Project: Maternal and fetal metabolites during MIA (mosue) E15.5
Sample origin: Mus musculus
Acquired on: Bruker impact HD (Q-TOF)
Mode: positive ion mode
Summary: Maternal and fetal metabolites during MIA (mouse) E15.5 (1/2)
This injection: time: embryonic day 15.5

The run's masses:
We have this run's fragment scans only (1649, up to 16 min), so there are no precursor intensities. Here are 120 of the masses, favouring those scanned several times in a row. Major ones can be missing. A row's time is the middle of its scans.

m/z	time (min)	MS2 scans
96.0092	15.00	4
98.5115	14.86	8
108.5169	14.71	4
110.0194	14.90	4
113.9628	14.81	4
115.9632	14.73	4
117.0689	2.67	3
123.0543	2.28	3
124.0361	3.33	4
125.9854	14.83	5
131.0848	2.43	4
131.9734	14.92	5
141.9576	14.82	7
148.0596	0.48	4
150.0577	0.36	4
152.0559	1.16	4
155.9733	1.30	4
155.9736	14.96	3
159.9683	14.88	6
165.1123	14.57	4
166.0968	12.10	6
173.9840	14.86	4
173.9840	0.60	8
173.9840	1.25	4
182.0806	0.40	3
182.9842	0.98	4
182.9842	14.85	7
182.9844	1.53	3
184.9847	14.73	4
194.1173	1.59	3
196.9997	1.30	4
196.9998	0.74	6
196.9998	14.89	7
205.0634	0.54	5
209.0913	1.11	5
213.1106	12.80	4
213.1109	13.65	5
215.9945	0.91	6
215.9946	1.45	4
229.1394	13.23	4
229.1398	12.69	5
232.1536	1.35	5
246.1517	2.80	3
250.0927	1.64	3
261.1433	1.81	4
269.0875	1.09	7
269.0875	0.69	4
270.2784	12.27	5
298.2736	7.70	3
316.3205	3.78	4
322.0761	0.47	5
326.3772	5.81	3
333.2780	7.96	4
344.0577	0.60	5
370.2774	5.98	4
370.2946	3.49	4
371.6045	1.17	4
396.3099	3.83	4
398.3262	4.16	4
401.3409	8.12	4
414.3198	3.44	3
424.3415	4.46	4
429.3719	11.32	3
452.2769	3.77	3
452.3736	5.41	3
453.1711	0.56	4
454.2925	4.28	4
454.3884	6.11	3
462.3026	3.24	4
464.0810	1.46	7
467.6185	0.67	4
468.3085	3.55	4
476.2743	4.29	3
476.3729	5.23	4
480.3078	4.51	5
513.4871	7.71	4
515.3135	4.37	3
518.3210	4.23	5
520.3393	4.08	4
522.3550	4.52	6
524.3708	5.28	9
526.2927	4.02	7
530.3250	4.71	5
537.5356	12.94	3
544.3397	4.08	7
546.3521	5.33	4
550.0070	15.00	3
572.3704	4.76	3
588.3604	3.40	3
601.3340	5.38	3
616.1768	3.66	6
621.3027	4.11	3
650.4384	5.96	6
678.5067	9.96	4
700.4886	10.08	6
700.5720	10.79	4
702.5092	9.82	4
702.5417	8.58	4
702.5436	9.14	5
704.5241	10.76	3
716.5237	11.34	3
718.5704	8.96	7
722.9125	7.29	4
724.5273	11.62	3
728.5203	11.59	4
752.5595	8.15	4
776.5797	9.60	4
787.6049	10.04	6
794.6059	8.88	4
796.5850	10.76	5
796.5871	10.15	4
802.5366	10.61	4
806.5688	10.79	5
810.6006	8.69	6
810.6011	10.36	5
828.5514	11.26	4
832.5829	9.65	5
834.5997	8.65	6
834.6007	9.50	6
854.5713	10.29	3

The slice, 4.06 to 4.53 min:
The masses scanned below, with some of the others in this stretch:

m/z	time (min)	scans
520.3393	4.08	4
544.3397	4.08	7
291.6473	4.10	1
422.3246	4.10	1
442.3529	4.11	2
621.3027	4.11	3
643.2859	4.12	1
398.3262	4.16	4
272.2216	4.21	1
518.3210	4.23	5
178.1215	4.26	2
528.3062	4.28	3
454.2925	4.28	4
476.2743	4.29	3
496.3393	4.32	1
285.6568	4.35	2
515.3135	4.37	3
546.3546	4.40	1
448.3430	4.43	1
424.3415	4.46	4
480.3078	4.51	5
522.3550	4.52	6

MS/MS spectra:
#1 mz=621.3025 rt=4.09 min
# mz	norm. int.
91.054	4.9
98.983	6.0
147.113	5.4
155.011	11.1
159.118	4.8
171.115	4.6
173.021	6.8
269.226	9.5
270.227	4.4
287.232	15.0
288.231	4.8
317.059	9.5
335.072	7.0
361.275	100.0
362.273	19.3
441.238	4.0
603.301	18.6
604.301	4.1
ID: Ion formula probably C29H50O12P+. This scan alone may not settle the call.

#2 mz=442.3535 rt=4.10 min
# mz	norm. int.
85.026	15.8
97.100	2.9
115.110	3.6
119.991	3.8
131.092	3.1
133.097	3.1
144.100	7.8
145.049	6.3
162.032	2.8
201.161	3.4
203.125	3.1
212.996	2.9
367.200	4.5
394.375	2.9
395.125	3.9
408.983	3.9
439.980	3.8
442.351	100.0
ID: Ion formula probably C25H48NO5+. This scan alone may not settle the call.

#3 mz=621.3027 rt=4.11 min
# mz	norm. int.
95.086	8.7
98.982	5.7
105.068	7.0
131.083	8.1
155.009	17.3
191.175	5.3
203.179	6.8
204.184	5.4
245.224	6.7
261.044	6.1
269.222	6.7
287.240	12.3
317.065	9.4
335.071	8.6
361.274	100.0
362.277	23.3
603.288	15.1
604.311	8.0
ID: Ion formula probably C29H50O12P+. This scan alone may not settle the call.

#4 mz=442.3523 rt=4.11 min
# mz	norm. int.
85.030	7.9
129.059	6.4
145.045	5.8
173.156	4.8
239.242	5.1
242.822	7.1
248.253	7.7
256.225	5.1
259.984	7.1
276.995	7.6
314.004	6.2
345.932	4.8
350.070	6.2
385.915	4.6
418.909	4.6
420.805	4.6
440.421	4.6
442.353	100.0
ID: Ion formula probably C25H48NO5+. This scan alone may not settle the call.

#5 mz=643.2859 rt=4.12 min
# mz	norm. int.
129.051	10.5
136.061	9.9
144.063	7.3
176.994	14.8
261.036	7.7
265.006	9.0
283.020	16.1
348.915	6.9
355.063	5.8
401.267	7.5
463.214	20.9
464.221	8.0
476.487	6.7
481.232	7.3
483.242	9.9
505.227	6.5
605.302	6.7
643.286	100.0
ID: Ion formula probably C29H49NaO12P+. This ion alone may not settle the call.

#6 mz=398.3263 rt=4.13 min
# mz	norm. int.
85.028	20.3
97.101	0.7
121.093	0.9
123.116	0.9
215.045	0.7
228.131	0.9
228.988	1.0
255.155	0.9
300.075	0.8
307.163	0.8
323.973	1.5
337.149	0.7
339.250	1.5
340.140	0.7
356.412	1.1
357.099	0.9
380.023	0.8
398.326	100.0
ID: Composition C23H44NO4+; not identified further. Class: Fatty Acyls.
Assigned peaks:
85.028 = C4H5O2+
123.116 = C9H15+
339.250 = C20H35O4+ (C3H9N lost)
398.326 = precursor

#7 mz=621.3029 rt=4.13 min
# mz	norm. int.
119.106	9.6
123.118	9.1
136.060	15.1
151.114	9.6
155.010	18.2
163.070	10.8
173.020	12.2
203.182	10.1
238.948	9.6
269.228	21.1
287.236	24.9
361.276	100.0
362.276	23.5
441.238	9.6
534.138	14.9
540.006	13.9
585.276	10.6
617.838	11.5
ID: Composition C29H50O12P+; not identified further. This scan alone may not settle the call.

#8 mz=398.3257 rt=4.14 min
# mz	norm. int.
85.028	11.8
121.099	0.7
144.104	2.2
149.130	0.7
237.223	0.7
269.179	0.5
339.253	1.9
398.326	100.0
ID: Ion C23H44NO4+, likely [M]+ of C23H44NO4; structure open. Class: Fatty Acyls.
Assigned peaks:
85.028 = C4H5O2+
339.253 = C20H35O4+ (C3H9N lost)
398.326 = precursor

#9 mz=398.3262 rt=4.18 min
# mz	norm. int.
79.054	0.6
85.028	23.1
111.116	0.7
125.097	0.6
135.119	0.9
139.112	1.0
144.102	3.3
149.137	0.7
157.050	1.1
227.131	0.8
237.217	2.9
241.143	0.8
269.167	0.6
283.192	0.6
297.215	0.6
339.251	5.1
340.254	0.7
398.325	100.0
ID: acylcarnitine; CAR 16:1; C23H43NO4; [M+H]+.
Assigned peaks:
85.028 = C4H5O2+
144.102 = C7H14NO2+
339.251 = C20H35O4+ (C3H9N lost)
398.325 = precursor

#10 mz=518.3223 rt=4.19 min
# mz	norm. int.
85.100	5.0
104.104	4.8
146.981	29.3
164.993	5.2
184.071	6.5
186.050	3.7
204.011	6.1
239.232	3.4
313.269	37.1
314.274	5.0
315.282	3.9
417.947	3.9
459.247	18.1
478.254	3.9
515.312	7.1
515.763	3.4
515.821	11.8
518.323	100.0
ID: Ion formula probably C24H50NNaO7P+.

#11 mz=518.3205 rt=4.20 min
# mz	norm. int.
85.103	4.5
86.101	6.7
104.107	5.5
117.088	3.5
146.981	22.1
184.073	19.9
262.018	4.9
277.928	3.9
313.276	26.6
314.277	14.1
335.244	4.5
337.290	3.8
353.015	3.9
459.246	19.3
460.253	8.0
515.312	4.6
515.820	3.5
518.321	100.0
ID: A weak lead: LPC 16:0, C24H50NO7P, [M+Na]+.
Assigned peaks:
104.107 = C5H14NO+
146.981 = C2H5NaO4P+
313.276 = C22H35N+•
459.246 = C21H41NaO7P+ (C3H9N lost)
518.321 = precursor

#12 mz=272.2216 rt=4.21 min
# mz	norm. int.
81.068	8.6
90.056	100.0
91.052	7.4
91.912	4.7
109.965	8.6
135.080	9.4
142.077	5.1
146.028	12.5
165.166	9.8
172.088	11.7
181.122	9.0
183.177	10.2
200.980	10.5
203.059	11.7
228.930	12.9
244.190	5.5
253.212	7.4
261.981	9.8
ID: Composition C15H30NO3+; not identified further.

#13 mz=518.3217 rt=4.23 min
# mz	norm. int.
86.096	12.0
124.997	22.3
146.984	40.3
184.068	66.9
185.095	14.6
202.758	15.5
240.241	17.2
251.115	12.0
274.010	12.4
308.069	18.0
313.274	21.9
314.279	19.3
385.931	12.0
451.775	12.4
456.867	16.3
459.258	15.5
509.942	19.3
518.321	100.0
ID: Composition C24H50NNaO7P+; not identified further. This scan alone may not settle the call.

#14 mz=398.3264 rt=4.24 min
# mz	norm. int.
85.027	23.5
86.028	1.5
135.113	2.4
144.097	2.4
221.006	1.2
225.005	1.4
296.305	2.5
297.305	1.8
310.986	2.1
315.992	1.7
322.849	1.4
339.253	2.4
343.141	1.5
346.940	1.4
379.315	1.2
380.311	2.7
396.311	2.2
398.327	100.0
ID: Composition C23H44NO4+; not identified further. Class: Fatty Acyls.
Assigned peaks:
85.027 = C4H5O2+
339.253 = C20H35O4+ (C3H9N lost)
380.311 = C23H42NO3+ (H2O lost)
398.327 = precursor

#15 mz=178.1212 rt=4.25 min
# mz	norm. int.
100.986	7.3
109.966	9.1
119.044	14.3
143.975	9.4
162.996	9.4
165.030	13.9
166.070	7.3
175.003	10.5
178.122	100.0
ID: Composition C11H16NO+; not identified further. This scan alone may not settle the call.

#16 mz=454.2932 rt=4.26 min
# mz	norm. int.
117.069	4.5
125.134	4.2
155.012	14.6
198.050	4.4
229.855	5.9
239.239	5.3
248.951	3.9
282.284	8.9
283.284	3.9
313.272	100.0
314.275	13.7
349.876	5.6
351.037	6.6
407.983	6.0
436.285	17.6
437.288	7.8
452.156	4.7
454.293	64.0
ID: LPE 16:0, C21H44NO7P, [M+H]+; lysophosphatidylethanolamine by its class-specific fragments.
Assigned peaks:
117.069 = C9H9+
313.272 = C19H37O3+ (C2H8NO4P lost)
454.293 = precursor

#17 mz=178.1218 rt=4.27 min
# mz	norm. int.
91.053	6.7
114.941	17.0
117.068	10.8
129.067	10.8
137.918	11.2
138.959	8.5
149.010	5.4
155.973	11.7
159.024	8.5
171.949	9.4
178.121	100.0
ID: Ion formula probably C11H16NO+.

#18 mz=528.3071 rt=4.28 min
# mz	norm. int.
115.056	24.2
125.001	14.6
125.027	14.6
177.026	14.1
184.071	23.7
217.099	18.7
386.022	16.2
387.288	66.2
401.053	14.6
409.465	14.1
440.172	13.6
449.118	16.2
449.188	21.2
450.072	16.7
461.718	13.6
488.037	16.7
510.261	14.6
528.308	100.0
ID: Ion formula probably C27H47NO7P+.

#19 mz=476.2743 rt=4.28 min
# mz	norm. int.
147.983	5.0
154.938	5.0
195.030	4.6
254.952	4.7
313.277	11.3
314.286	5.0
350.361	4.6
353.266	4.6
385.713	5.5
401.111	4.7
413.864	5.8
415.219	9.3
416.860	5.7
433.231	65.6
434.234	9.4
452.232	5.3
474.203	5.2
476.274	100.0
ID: Comes out with scan 16, and together they fit one molecule, C21H44NO7P, as [M+H]+ there and [M+Na]+ here. A weak lead: LPE 16:0, C21H44NO7P, [M+Na]+.
Assigned peaks:
353.266 = C19H38NaO4+ (C2H6NO3P lost)
415.219 = C19H37NaO6P+ (C2H7NO lost)
433.231 = C19H39NaO7P+ (C2H5N lost)
476.274 = precursor

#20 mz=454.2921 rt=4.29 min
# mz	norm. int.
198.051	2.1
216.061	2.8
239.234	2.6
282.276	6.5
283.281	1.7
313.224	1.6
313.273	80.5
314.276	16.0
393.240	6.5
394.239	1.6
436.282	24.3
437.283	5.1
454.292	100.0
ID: [M+H]+ of LPE 16:0, C21H44NO7P (rule-based lipid annotation). Branching and the place of the chain on the backbone are not determined.
Assigned peaks:
282.276 = C18H36NO+ (C3H9O6P lost)
313.273 = C19H37O3+ (C2H8NO4P lost)
393.240 = C19H38O6P+ (C2H7NO lost)
436.282 = C21H43NO6P+ (H2O lost)
454.292 = precursor

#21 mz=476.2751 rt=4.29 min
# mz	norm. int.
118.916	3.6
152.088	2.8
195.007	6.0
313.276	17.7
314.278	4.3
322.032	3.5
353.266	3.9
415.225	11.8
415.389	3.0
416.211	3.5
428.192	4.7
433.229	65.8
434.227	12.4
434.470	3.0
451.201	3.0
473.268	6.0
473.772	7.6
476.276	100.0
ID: Elutes with scan 16, and the two masses fit one molecule, C21H44NO7P, as [M+H]+ there and [M+Na]+ here. A weak lead: LPE 16:0, C21H44NO7P, [M+Na]+.
Assigned peaks:
433.229 = C19H39NaO7P+ (C2H5N lost)
434.227 = C18H38NNaO7P+ (C3H6 lost)
476.276 = precursor

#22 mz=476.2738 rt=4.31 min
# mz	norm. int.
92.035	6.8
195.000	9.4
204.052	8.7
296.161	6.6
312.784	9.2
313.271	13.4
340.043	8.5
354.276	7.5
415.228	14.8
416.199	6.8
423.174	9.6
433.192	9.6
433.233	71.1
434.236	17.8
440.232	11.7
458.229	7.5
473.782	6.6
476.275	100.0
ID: Appears at about the same time as scan 16, and the two masses fit one molecule, C21H44NO7P, as [M+H]+ there and [M+Na]+ here. Likely the lipid LPE 16:0 (C21H44NO7P, [M+Na]+).
Assigned peaks:
296.161 = C12H27NO5P+ (C9H17NaO2 lost)
313.271 = C19H37O3+ (C2H7NNaO4P lost)
354.276 = C17H41NO4P+ (C4H3NaO3 lost)
433.233 = C19H39NaO7P+ (C2H5N lost)
476.275 = precursor

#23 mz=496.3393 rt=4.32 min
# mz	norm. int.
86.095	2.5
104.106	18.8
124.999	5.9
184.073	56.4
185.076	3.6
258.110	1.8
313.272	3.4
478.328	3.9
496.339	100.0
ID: lysophosphatidylcholine; LPC 16:0; C24H50NO7P; [M+H]+.
Assigned peaks:
104.106 = C5H14NO+
124.999 = C2H6O4P+
184.073 = C5H15NO4P+
313.272 = C19H37O3+ (C5H14NO4P lost)
478.328 = C24H49NO6P+ (H2O lost)
496.339 = precursor

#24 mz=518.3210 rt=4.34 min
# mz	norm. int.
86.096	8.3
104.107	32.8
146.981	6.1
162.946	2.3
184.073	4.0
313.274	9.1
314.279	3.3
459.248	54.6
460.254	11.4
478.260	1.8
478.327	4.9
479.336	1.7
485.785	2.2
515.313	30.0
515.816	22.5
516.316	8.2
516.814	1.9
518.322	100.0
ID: Likely the lipid LPC 16:0 (C24H50NO7P, [M+Na]+).
Assigned peaks:
86.096 = C5H12N+
104.107 = C5H14NO+
146.981 = C2H5NaO4P+
313.274 = C19H37O3+
459.248 = C21H41NaO7P+ (C3H9N lost)

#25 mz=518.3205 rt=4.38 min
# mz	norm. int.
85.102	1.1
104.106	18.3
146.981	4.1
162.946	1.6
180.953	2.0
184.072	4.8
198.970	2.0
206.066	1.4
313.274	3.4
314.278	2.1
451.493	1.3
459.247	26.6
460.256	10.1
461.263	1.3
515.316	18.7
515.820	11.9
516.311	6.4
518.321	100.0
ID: Likely the lipid LPC 16:0 (C24H50NO7P, [M+Na]+).
Assigned peaks:
104.106 = C5H14NO+
146.981 = C2H5NaO4P+
459.247 = C21H41NaO7P+ (C3H9N lost)
461.263 = C21H43NaO7P+ (C3H7N lost)
518.321 = precursor

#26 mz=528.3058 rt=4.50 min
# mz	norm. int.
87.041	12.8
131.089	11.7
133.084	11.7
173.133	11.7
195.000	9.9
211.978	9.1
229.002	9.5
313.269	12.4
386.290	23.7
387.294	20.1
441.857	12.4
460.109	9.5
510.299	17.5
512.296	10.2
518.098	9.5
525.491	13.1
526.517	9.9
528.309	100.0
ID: Ion formula probably C27H47NO7P+. This scan alone may not settle the call.

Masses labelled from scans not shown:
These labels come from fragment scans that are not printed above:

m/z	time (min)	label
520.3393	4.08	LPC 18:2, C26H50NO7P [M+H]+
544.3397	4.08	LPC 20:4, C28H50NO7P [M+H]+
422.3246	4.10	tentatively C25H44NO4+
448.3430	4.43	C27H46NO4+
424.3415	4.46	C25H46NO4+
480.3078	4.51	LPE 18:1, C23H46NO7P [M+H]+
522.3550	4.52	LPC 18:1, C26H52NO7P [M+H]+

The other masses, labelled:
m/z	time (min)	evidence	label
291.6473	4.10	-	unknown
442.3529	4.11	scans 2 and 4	tentatively C25H48NO5+
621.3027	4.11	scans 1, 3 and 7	tentatively C29H50O12P+
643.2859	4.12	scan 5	tentatively C29H49NaO12P+
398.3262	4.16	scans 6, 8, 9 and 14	CAR 16:1, C23H43NO4 [M+H]+
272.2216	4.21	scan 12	probably C15H30NO3+
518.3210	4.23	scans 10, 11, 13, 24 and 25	likely LPC 16:0, C24H50NO7P [M+Na]+
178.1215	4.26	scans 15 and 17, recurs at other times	probably C11H16NO+ (perhaps background, or a peak's tail)
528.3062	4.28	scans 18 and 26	tentatively C27H47NO7P+
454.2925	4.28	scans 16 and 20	LPE 16:0, C21H44NO7P [M+H]+
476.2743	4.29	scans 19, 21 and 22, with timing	probably [M+Na]+ of the molecule that gives 454.2925 (LPE 16:0)
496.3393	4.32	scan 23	LPC 16:0, C24H50NO7P [M+H]+
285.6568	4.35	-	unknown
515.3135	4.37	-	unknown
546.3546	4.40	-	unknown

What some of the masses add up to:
- At 4.28 min, 2 masses probably come from one molecule, LPE 16:0 (C21H44NO7P): 454.2925 [M+H]+ and 476.2743 [M+Na]+.